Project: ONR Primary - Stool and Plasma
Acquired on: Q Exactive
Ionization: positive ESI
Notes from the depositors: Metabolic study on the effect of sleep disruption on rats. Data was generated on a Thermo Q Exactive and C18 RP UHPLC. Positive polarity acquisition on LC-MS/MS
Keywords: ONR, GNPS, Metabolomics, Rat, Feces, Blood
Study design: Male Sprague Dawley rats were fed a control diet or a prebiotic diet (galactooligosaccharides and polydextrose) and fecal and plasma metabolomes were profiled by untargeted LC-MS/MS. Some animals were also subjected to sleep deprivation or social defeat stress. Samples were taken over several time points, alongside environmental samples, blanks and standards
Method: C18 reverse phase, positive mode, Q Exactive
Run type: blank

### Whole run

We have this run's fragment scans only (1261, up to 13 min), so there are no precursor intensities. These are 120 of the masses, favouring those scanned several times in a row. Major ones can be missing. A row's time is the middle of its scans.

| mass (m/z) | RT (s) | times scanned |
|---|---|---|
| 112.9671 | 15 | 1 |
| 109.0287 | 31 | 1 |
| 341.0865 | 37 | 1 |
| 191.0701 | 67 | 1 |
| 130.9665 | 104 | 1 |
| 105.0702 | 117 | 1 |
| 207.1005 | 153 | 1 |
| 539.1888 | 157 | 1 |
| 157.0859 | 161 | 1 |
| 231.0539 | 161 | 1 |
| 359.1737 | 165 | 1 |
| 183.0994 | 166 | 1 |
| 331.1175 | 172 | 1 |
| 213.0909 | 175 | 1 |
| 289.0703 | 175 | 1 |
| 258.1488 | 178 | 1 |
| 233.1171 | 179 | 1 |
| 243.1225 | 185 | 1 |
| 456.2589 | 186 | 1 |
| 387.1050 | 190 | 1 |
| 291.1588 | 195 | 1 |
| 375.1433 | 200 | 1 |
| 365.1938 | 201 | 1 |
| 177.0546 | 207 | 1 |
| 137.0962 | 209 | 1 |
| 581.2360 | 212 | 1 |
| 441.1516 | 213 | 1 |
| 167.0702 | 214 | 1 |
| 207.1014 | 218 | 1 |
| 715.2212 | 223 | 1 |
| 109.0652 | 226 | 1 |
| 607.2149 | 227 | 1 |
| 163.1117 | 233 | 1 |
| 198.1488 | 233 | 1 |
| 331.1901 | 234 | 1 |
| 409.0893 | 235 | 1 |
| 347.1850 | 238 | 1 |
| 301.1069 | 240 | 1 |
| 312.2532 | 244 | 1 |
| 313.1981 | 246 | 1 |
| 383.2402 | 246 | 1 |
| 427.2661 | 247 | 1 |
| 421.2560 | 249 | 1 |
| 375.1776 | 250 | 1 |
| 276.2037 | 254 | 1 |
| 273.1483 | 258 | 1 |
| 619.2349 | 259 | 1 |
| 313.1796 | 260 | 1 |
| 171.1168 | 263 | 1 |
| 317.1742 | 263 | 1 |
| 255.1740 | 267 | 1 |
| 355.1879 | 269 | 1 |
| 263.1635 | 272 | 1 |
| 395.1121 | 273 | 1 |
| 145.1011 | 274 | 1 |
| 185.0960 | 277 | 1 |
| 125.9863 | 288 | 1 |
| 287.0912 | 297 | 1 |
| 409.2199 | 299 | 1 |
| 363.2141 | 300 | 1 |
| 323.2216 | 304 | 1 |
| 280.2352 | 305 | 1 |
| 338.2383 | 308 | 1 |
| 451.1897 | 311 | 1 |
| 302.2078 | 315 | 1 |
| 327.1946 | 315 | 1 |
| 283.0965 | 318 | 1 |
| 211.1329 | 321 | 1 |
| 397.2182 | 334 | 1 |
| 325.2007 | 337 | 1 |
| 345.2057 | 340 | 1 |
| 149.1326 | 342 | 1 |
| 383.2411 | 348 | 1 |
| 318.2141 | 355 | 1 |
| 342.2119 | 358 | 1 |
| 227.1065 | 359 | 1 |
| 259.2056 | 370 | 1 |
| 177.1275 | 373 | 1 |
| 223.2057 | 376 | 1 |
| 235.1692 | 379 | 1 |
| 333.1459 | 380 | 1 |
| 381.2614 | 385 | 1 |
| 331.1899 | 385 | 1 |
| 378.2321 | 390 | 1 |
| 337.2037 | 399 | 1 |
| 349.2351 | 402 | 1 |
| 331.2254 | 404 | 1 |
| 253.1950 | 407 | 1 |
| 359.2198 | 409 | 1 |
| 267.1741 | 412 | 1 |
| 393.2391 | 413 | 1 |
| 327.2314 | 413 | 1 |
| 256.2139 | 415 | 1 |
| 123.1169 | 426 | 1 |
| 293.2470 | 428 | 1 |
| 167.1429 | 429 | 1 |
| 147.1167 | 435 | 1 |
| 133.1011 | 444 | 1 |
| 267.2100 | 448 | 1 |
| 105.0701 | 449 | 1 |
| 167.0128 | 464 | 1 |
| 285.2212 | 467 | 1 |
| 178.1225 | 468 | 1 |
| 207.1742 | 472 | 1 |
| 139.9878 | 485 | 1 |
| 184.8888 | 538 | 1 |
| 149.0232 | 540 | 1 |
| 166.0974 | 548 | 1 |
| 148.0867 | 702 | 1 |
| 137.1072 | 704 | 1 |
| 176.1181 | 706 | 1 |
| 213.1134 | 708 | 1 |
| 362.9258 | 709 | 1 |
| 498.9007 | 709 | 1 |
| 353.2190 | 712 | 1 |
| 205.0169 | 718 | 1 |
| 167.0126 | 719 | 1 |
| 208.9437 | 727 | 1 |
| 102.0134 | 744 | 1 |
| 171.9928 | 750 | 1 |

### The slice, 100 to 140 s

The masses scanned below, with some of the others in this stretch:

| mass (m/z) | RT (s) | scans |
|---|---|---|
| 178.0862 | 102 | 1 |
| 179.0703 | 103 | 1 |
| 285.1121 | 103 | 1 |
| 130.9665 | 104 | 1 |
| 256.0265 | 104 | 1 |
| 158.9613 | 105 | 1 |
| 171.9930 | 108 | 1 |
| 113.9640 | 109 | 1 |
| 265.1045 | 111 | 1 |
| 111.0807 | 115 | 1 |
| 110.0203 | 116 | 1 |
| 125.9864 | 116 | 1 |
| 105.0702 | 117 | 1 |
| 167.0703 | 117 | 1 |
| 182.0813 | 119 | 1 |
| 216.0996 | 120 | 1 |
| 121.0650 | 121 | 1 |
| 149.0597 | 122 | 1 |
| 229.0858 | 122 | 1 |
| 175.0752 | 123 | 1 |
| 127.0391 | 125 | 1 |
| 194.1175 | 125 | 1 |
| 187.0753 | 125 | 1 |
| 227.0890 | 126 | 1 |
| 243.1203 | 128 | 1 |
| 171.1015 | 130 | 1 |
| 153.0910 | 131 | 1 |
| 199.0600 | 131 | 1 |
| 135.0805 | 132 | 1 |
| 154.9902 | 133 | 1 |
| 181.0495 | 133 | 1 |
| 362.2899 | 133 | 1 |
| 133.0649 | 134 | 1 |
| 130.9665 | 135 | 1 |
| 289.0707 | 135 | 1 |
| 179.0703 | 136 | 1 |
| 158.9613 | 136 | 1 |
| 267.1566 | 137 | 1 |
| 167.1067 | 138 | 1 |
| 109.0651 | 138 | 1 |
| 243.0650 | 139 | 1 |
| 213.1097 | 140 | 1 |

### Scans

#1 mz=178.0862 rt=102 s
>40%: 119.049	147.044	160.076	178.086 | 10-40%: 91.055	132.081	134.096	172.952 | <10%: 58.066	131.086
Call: The ion is C10H12NO2+. Estimated probability 0.99.
Annotated peaks:
  m/z 58.066 C3H8N+
  m/z 91.055 C7H7+ (C3H5NO2 lost)
  m/z 119.049 C8H7O+ (C2H5NO lost)
  m/z 132.081 C9H10N+ (CH2O2 lost)
  m/z 134.096 C9H12N+ (CO2 lost)
  m/z 147.044 C9H7O2+ (CH5N lost)
  m/z 160.076 C10H10NO+ (H2O lost)
  m/z 178.086 C10H12NO2+ (precursor)

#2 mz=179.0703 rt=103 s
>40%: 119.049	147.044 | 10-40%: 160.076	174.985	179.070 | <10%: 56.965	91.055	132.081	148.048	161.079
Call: [M+H]+ of C10H10O3; probably Methyl 4-hydroxycinnamate, COC(=O)C=Cc1ccc(O)cc1 or a near isomer. Estimated probability 0.72.
Annotated peaks:
  m/z 91.055 C7H7+ (C3H4O3 lost)
  m/z 119.049 C8H7O+ (C2H4O2 lost)
  m/z 147.044 C9H7O2+ (CH4O lost)
  m/z 179.070 C10H11O3+ (precursor)
Ranked candidates for C10H10O3 [M+H]+:
  Methyl 4-hydroxycinnamate, COC(=O)C=Cc1ccc(O)cc1: 32%
  methyl (2E)-3-(3-hydroxyphenyl)acrylate, COC(=O)C=Cc1cccc(O)c1: 4%
  not listed: 64%

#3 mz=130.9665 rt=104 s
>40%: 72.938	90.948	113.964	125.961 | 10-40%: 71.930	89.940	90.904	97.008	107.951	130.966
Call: Reads as inorganic or metal-containing ion. Estimated probability 0.80.

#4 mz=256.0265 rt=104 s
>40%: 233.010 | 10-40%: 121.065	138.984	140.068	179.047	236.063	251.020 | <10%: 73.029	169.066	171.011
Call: Low-mass fragments fit 121.065 C8H9O+, 73.029 C3H5O2+.

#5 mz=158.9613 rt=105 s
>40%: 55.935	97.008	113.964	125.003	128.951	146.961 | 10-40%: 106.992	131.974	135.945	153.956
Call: Reads as inorganic or metal-containing ion. Estimated probability 0.80.

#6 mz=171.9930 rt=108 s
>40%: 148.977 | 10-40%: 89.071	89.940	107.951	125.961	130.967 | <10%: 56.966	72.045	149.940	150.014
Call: Reads as inorganic or metal-containing ion. Estimated probability 0.80.

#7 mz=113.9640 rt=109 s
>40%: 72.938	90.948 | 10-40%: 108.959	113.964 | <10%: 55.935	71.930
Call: Reads as iron adduct ion (FeC2H4NO+). Estimated probability 0.97.

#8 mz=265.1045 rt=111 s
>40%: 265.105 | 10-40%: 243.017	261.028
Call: Ion formula probably C12H18NaO5+. Another ion of the same compound would help confirm this.

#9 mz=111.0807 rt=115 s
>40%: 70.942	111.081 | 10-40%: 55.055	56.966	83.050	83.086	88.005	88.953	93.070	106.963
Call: The ion is C7H11O+.

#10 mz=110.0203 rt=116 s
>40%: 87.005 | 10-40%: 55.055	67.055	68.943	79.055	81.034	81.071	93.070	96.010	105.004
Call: Reads as inorganic or metal-containing ion. A better scan would help confirm this. Estimated probability 0.90.

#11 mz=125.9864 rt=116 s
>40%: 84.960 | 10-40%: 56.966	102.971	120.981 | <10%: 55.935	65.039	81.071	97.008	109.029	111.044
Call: Reads as calcium adduct ion (CaC3H4NO2+). Estimated probability 0.65.

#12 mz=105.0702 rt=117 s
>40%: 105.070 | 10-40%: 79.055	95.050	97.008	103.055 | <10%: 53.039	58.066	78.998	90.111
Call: The ion is C8H9+.

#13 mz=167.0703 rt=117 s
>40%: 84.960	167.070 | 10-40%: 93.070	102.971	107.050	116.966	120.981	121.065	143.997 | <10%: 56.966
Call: The ion is C9H11O3+. A better scan would help confirm this.

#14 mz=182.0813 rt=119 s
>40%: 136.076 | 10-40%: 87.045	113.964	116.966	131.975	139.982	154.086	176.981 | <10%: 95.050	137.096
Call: Tentatively 2-(4-hydroxyanilino)propanoic acid, CC(Nc1ccc(O)cc1)C(=O)O (C9H11NO3, [M+H]+). Estimated probability 0.68.
Annotated peaks:
  m/z 87.045 C4H7O2+ (C5H5NO lost)
  m/z 95.050 C6H7O+ (C3H5NO2 lost)
  m/z 136.076 C8H10NO+ (CH2O2 lost)
  m/z 154.086 C8H12NO2+ (CO lost)
Ranked candidates for C9H11NO3 [M+H]+:
  2-(4-hydroxyanilino)propanoic acid, CC(Nc1ccc(O)cc1)C(=O)O: 68%
  not listed: 32%

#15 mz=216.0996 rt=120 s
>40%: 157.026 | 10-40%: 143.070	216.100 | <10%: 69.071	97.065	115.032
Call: Ion C11H15NNaO2+, likely [M+Na]+ of C11H15NO2; structure open. Estimated probability 0.86.
Annotated peaks:
  m/z 69.071 C5H9+
  m/z 97.065 C6H9O+
  m/z 143.070 C8H10NNa+•
  m/z 157.026 C8H6NaO2+ (C3H9N lost)
  m/z 216.100 C11H15NNaO2+ (precursor)

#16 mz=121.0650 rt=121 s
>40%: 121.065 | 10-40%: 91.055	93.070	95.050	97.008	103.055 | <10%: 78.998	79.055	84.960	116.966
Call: The ion is C8H9O+. Estimated probability 1.00.
Annotated peaks:
  m/z 79.055 C6H7+ (C2H2O lost)
  m/z 91.055 C7H7+ (CH2O lost)
  m/z 93.070 C7H9+ (CO lost)
  m/z 95.050 C6H7O+ (C2H2 lost)
  m/z 103.055 C8H7+ (H2O lost)
  m/z 121.065 C8H9O+ (precursor)

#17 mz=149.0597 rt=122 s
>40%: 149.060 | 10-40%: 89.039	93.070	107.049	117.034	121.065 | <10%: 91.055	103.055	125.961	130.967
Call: The ion is C9H9O2+. Estimated probability 1.00.
Annotated peaks:
  m/z 89.039 C7H5+ (C2H4O2 lost)
  m/z 91.055 C7H7+ (C2H2O2 lost)
  m/z 93.070 C7H9+ (C2O2 lost)
  m/z 103.055 C8H7+ (CH2O2 lost)
  m/z 107.049 C7H7O+ (C2H2O lost)
  m/z 117.034 C8H5O+ (CH4O lost)
  m/z 121.065 C8H9O+ (CO lost)
  m/z 149.060 C9H9O2+ (precursor)

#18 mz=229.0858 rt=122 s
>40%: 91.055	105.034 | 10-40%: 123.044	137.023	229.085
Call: Ion C14H13O3+, likely [M+H]+ of C14H12O3; structure open. Estimated probability 0.97.
Annotated peaks:
  m/z 91.055 C7H7+
  m/z 105.034 C7H5O+
  m/z 123.044 C7H7O2+
  m/z 137.023 C7H5O3+ (C7H8 lost)
  m/z 229.085 C14H13O3+ (precursor)

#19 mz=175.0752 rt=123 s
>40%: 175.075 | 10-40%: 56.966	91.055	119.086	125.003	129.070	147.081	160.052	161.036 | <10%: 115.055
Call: Ion C11H11O2+, likely [M+H]+ of C11H10O2; structure open. Estimated probability 0.85.
Annotated peaks:
  m/z 91.055 C7H7+ (C4H4O2 lost)
  m/z 115.055 C9H7+ (C2H4O2 lost)
  m/z 119.086 C9H11+ (C2O2 lost)
  m/z 129.070 C10H9+ (CH2O2 lost)
  m/z 147.081 C10H11O+ (CO lost)
  m/z 160.052 C10H8O2+•
  m/z 175.075 C11H11O2+ (precursor)
Ranked candidates for C11H10O2 [M+H]+:
  Menadiol, Cc1cc(O)c2ccccc2c1O: 32%
  not listed: 68%

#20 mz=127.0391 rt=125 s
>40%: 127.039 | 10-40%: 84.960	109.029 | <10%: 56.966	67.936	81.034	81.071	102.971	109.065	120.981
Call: The ion is C6H7O3+.

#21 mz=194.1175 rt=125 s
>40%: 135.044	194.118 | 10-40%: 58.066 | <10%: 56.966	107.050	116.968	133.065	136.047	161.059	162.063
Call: Tentatively (4-carboxyphenyl)methyl-trimethylazanium, C[N+](C)(C)Cc1ccc(C(=O)O)cc1 (C11H16NO2, [M]+). Estimated probability 0.56.
Annotated peaks:
  m/z 58.066 C3H8N+
  m/z 107.050 C7H7O+ (C4H9NO lost)
  m/z 133.065 C9H9O+ (C2H7NO lost)
  m/z 135.044 C8H7O2+ (C3H9N lost)
  m/z 194.118 C11H16NO2+ (precursor)
Ranked candidates for C11H16NO2 [M]+:
  (4-carboxyphenyl)methyl-trimethylazanium, C[N+](C)(C)Cc1ccc(C(=O)O)cc1: 56%
  (3-carboxyphenyl)methyl-trimethylazanium, C[N+](C)(C)Cc1cccc(C(=O)O)c1: 6%
  not listed: 38%

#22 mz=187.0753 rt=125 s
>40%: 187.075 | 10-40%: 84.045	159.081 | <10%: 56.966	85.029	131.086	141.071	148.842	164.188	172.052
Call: The ion is C12H11O2+. Estimated probability 0.98.
Annotated peaks:
  m/z 85.029 C4H5O2+
  m/z 131.086 C10H11+ (C2O2 lost)
  m/z 141.071 C11H9+ (CH2O2 lost)
  m/z 159.081 C11H11O+ (CO lost)
  m/z 172.052 C11H8O2+•
  m/z 187.075 C12H11O2+ (precursor)
Ranked candidates for C12H10O2 [M+H]+:
  Eutypine, C=C(C)C#Cc1cc(C=O)ccc1O: 11%
  Cc1c(C)c2c(c3c1C(=O)C3)CC2=O: 6%
  Cc1c2c(c(C)c3c1CC3=O)C(=O)C2: 6%
  6-methyl-5-oxo-8H-naphthalene-2-carbaldehyde, CC1=CCc2cc(C=O)ccc2C1=O: 4%
  not listed: 73%

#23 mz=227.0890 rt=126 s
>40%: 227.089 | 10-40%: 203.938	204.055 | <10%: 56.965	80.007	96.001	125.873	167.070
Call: Ion formula probably C9H16NaO5+. Another ion of the same compound would help confirm this.

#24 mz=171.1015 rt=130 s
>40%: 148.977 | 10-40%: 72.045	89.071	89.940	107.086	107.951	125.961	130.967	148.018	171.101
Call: Ion C9H15O3+, likely [M+H]+ of C9H14O3; structure open. Much of the strong signal is not assigned to this ion.

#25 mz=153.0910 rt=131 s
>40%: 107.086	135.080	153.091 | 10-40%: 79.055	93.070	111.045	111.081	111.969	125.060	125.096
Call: Elutes with scan 24, and together they fit one molecule, C9H14O3, as [M+H]+ there and [M+H-H2O]+ here. That would make the ion C9H13O2+.
Annotated peaks:
  m/z 79.055 C6H7+ (C3H6O2 lost)
  m/z 93.070 C7H9+ (C2H4O2 lost)
  m/z 107.086 C8H11+ (CH2O2 lost)
  m/z 111.045 C6H7O2+ (C3H6 lost)
  m/z 111.081 C7H11O+ (C2H2O lost)
  m/z 125.060 C7H9O2+ (C2H4 lost)
  m/z 125.096 C8H13O+ (CO lost)
  m/z 135.080 C9H11O+ (H2O lost)
  m/z 153.091 C9H13O2+ (precursor)

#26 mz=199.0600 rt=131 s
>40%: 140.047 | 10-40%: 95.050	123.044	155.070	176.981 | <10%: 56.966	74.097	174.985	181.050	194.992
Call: [M+H]+ of C9H10O5, probably Syringic acid, COc1cc(C(=O)O)cc(OC)c1O. Estimated probability 0.79.
Annotated peaks:
  m/z 95.050 C6H7O+
  m/z 123.044 C7H7O2+ (C2H4O3 lost)
  m/z 140.047 C7H8O3+•
  m/z 155.070 C8H11O3+ (CO2 lost)
  m/z 181.050 C9H9O4+ (H2O lost)
Ranked candidates for C9H10O5 [M+H]+:
  Syringic acid, COc1cc(C(=O)O)cc(OC)c1O: 79%
  not listed: 21%

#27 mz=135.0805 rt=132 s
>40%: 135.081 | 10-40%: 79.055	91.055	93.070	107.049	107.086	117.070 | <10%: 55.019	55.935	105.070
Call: The ion is C9H11O+. Estimated probability 1.00.
Annotated peaks:
  m/z 55.019 C3H3O+ (C6H8 lost)
  m/z 79.055 C6H7+ (C3H4O lost)
  m/z 91.055 C7H7+ (C2H4O lost)
  m/z 93.070 C7H9+ (C2H2O lost)
  m/z 105.070 C8H9+ (CH2O lost)
  m/z 107.049 C7H7O+ (C2H4 lost)
  m/z 107.086 C8H11+ (CO lost)
  m/z 117.070 C9H9+ (H2O lost)
  m/z 135.081 C9H11O+ (precursor)

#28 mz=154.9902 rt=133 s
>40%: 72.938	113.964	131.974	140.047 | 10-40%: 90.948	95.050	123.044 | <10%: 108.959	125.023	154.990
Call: Reads as inorganic or metal-containing ion. Estimated probability 0.80.

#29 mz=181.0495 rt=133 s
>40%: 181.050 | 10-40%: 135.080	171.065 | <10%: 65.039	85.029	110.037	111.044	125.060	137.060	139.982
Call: The ion is C9H9O4+. Estimated probability 0.99.
Annotated peaks:
  m/z 65.039 C5H5+
  m/z 85.029 C4H5O2+ (C5H4O2 lost)
  m/z 110.037 C6H6O2+•
  m/z 111.044 C6H7O2+ (C3H2O2 lost)
  m/z 125.060 C7H9O2+ (C2O2 lost)
  m/z 137.060 C8H9O2+ (CO2 lost)
  m/z 181.050 C9H9O4+ (precursor)
Ranked candidates:
  Syringic acid, COc1cc(C(=O)O)cc(OC)c1O as [M+H-H2O]+: 26%
  4,6-dihydroxy-5-methylphthalide, Cc1c(O)cc2c(c1O)COC2=O as [M+H]+: 4%
  not listed: 70%

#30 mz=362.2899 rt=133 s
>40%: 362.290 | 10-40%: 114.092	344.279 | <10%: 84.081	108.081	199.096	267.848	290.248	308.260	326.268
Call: Ion C19H40NO5+, likely [M+H]+ of C19H39NO5; structure open. Estimated probability 0.95.
Annotated peaks:
  m/z 84.081 C5H10N+
  m/z 108.081 C7H10N+
  m/z 114.092 C6H12NO+
  m/z 290.248 C19H32NO+
  m/z 308.260 C19H34NO2+ (3 H2O lost)
  m/z 344.279 C19H38NO4+ (H2O lost)
  m/z 362.290 C19H40NO5+ (precursor)

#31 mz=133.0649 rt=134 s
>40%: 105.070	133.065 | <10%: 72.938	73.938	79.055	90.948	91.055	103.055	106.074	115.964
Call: The ion is C9H9O+. Estimated probability 1.00.
Annotated peaks:
  m/z 79.055 C6H7+ (C3H2O lost)
  m/z 91.055 C7H7+ (C2H2O lost)
  m/z 103.055 C8H7+ (CH2O lost)
  m/z 105.070 C8H9+ (CO lost)
  m/z 133.065 C9H9O+ (precursor)

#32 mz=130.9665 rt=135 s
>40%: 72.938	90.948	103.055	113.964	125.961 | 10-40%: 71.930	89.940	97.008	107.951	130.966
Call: Reads as inorganic or metal-containing ion. Estimated probability 0.80.

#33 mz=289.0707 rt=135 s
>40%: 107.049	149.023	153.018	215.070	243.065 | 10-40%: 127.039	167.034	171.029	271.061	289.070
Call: Putatively Dihydrokaempferol (C15H12O6, [M+H]+): O1c2cc(O)cc(O)c2C(=O)C(O)C1c1ccc(O)cc1.
Annotated peaks:
  m/z 107.049 C7H7O+
  m/z 127.039 C6H7O3+
  m/z 149.023 C8H5O3+
  m/z 153.018 C7H5O4+
  m/z 167.034 C8H7O4+
  m/z 215.070 C13H11O3+ (C2H2O3 lost)
  m/z 243.065 C14H11O4+ (CH2O2 lost)
  m/z 271.061 C15H11O5+ (H2O lost)
  m/z 289.070 C15H13O6+ (precursor)

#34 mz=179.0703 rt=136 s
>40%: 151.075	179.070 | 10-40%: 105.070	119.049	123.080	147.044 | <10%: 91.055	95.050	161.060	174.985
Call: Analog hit: 1-acetyl-2,4-dimethoxybenzene | COc1ccc(C(C)=O)c(OC)c1 | [M+H-H2O]+ | delta +15.9949 | +O. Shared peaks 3, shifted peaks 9. That gives C10H11O3+. The link is tentative.
Annotated peaks:
  m/z 91.055 C7H7+ (C3H4O3 lost)
  m/z 95.050 C6H7O+ (C4H4O2 lost)
  m/z 105.070 C8H9+ (C2H2O3 lost)
  m/z 119.049 C8H7O+ (C2H4O2 lost)
  m/z 123.080 C8H11O+ (C2O2 lost)
  m/z 147.044 C9H7O2+ (CH4O lost)
  m/z 151.075 C9H11O2+ (CO lost)
  m/z 161.060 C10H9O2+ (H2O lost)
  m/z 179.070 C10H11O3+ (precursor)

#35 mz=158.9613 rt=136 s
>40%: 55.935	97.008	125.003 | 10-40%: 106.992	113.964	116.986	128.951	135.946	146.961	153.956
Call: Reads as salt cluster ion. Estimated probability 0.80.

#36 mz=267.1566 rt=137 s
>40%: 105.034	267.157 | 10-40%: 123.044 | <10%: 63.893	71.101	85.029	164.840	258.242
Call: Ion formula probably C13H24NaO4+. Estimated probability 0.62.
Annotated peaks:
  m/z 85.029 C4H5O2+
  m/z 105.034 C7H5O+
  m/z 123.044 C7H7O2+
  m/z 267.157 C13H24NaO4+ (precursor)
Ranked candidates for C13H24O4 [M+Na]+:
  Brassylic acid, O=C(O)CCCCCCCCCCCC(=O)O: 15%
  not listed: 85%

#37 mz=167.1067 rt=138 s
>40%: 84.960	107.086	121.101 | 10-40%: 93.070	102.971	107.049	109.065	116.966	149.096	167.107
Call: The ion is C10H15O2+. Estimated probability 1.00.
Annotated peaks:
  m/z 93.070 C7H9+ (C3H6O2 lost)
  m/z 107.049 C7H7O+ (C3H8O lost)
  m/z 107.086 C8H11+ (C2H4O2 lost)
  m/z 109.065 C7H9O+ (C3H6O lost)
  m/z 121.101 C9H13+ (CH2O2 lost)
  m/z 149.096 C10H13O+ (H2O lost)
  m/z 167.107 C10H15O2+ (precursor)

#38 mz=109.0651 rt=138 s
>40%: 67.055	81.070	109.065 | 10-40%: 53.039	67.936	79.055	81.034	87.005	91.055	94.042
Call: Ion C7H9O+, likely [M+H]+ of C7H8O; structure open. Estimated probability 0.87.
Annotated peaks:
  m/z 53.039 C4H5+ (C3H4O lost)
  m/z 67.055 C5H7+ (C2H2O lost)
  m/z 79.055 C6H7+ (CH2O lost)
  m/z 81.034 C5H5O+ (C2H4 lost)
  m/z 81.070 C6H9+ (CO lost)
  m/z 91.055 C7H7+ (H2O lost)
  m/z 94.042 C6H6O+•
  m/z 109.065 C7H9O+ (precursor)

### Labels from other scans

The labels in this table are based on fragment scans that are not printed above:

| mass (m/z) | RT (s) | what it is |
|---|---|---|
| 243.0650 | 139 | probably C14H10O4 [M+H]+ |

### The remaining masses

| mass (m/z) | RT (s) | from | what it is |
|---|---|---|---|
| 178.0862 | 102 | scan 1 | C10H12NO2+ |
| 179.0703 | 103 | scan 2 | likely Methyl 4-hydroxycinnamate or an isomer, C10H10O3 [M+H]+ |
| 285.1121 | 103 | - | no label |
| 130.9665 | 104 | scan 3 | probably an inorganic or metal-containing ion |
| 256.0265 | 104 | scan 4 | no label |
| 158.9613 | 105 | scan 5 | probably an inorganic or metal-containing ion |
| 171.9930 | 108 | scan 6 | probably an inorganic or metal-containing ion |
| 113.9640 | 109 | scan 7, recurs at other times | probably an iron adduct ion (perhaps background, or a peak's tail) |
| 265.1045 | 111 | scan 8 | tentatively C12H18NaO5+ |
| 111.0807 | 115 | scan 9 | probably C7H11O+ |
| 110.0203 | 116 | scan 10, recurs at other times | probably an inorganic or metal-containing ion (perhaps background, or a peak's tail) |
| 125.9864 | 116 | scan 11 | probably a calcium adduct ion |
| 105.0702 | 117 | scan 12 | probably C8H9+ |
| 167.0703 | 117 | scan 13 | probably C9H11O3+ |
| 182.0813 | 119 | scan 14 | tentatively 2-(4-hydroxyanilino)propanoic acid, C9H11NO3 [M+H]+ |
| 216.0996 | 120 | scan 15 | probably C11H15NO2 [M+Na]+ |
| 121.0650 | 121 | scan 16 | C8H9O+ |
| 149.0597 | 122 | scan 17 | C9H9O2+ |
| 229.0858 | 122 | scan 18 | probably C14H12O3 [M+H]+ |
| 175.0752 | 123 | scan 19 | probably C11H10O2 [M+H]+ |
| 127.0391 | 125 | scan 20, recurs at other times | probably C6H7O3+ (perhaps background, or a peak's tail) |
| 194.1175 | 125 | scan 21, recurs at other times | tentatively (4-carboxyphenyl)methyl-trimethylazanium, C11H16NO2 [M]+, usually a lab contaminant (perhaps background, or a peak's tail) |
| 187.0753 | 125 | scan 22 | C12H11O2+ |
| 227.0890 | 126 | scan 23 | tentatively C9H16NaO5+ |
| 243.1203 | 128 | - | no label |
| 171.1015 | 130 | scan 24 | probably C9H14O3 [M+H]+ (the spectrum may be mixed) |
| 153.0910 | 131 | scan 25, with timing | probably [M+H-H2O]+ of the molecule that gives 171.1015 (C9H14O3) |
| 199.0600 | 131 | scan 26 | likely Syringic acid, C9H10O5 [M+H]+ |
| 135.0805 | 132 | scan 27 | C9H11O+ |
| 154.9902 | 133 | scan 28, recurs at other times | probably an inorganic or metal-containing ion (perhaps background, or a peak's tail) |
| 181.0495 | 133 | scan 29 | C9H9O4+ |
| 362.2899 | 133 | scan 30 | probably C19H39NO5 [M+H]+ |
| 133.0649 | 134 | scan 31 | C9H9O+ |
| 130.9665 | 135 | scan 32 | probably an inorganic or metal-containing ion |
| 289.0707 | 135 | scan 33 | putatively Dihydrokaempferol, C15H12O6 [M+H]+ |
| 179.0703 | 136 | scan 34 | C10H11O3+ |
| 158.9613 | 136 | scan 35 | probably a salt cluster ion |
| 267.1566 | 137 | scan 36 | tentatively C13H24NaO4+ |
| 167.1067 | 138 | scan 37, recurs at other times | C10H15O2+ (perhaps background, or a peak's tail) |
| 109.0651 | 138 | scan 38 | probably C7H8O [M+H]+ |
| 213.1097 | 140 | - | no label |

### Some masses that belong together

- At 130 s, 2 masses probably come from one molecule, C9H14O3: 171.1015 [M+H]+ and 153.0910 [M+H-H2O]+.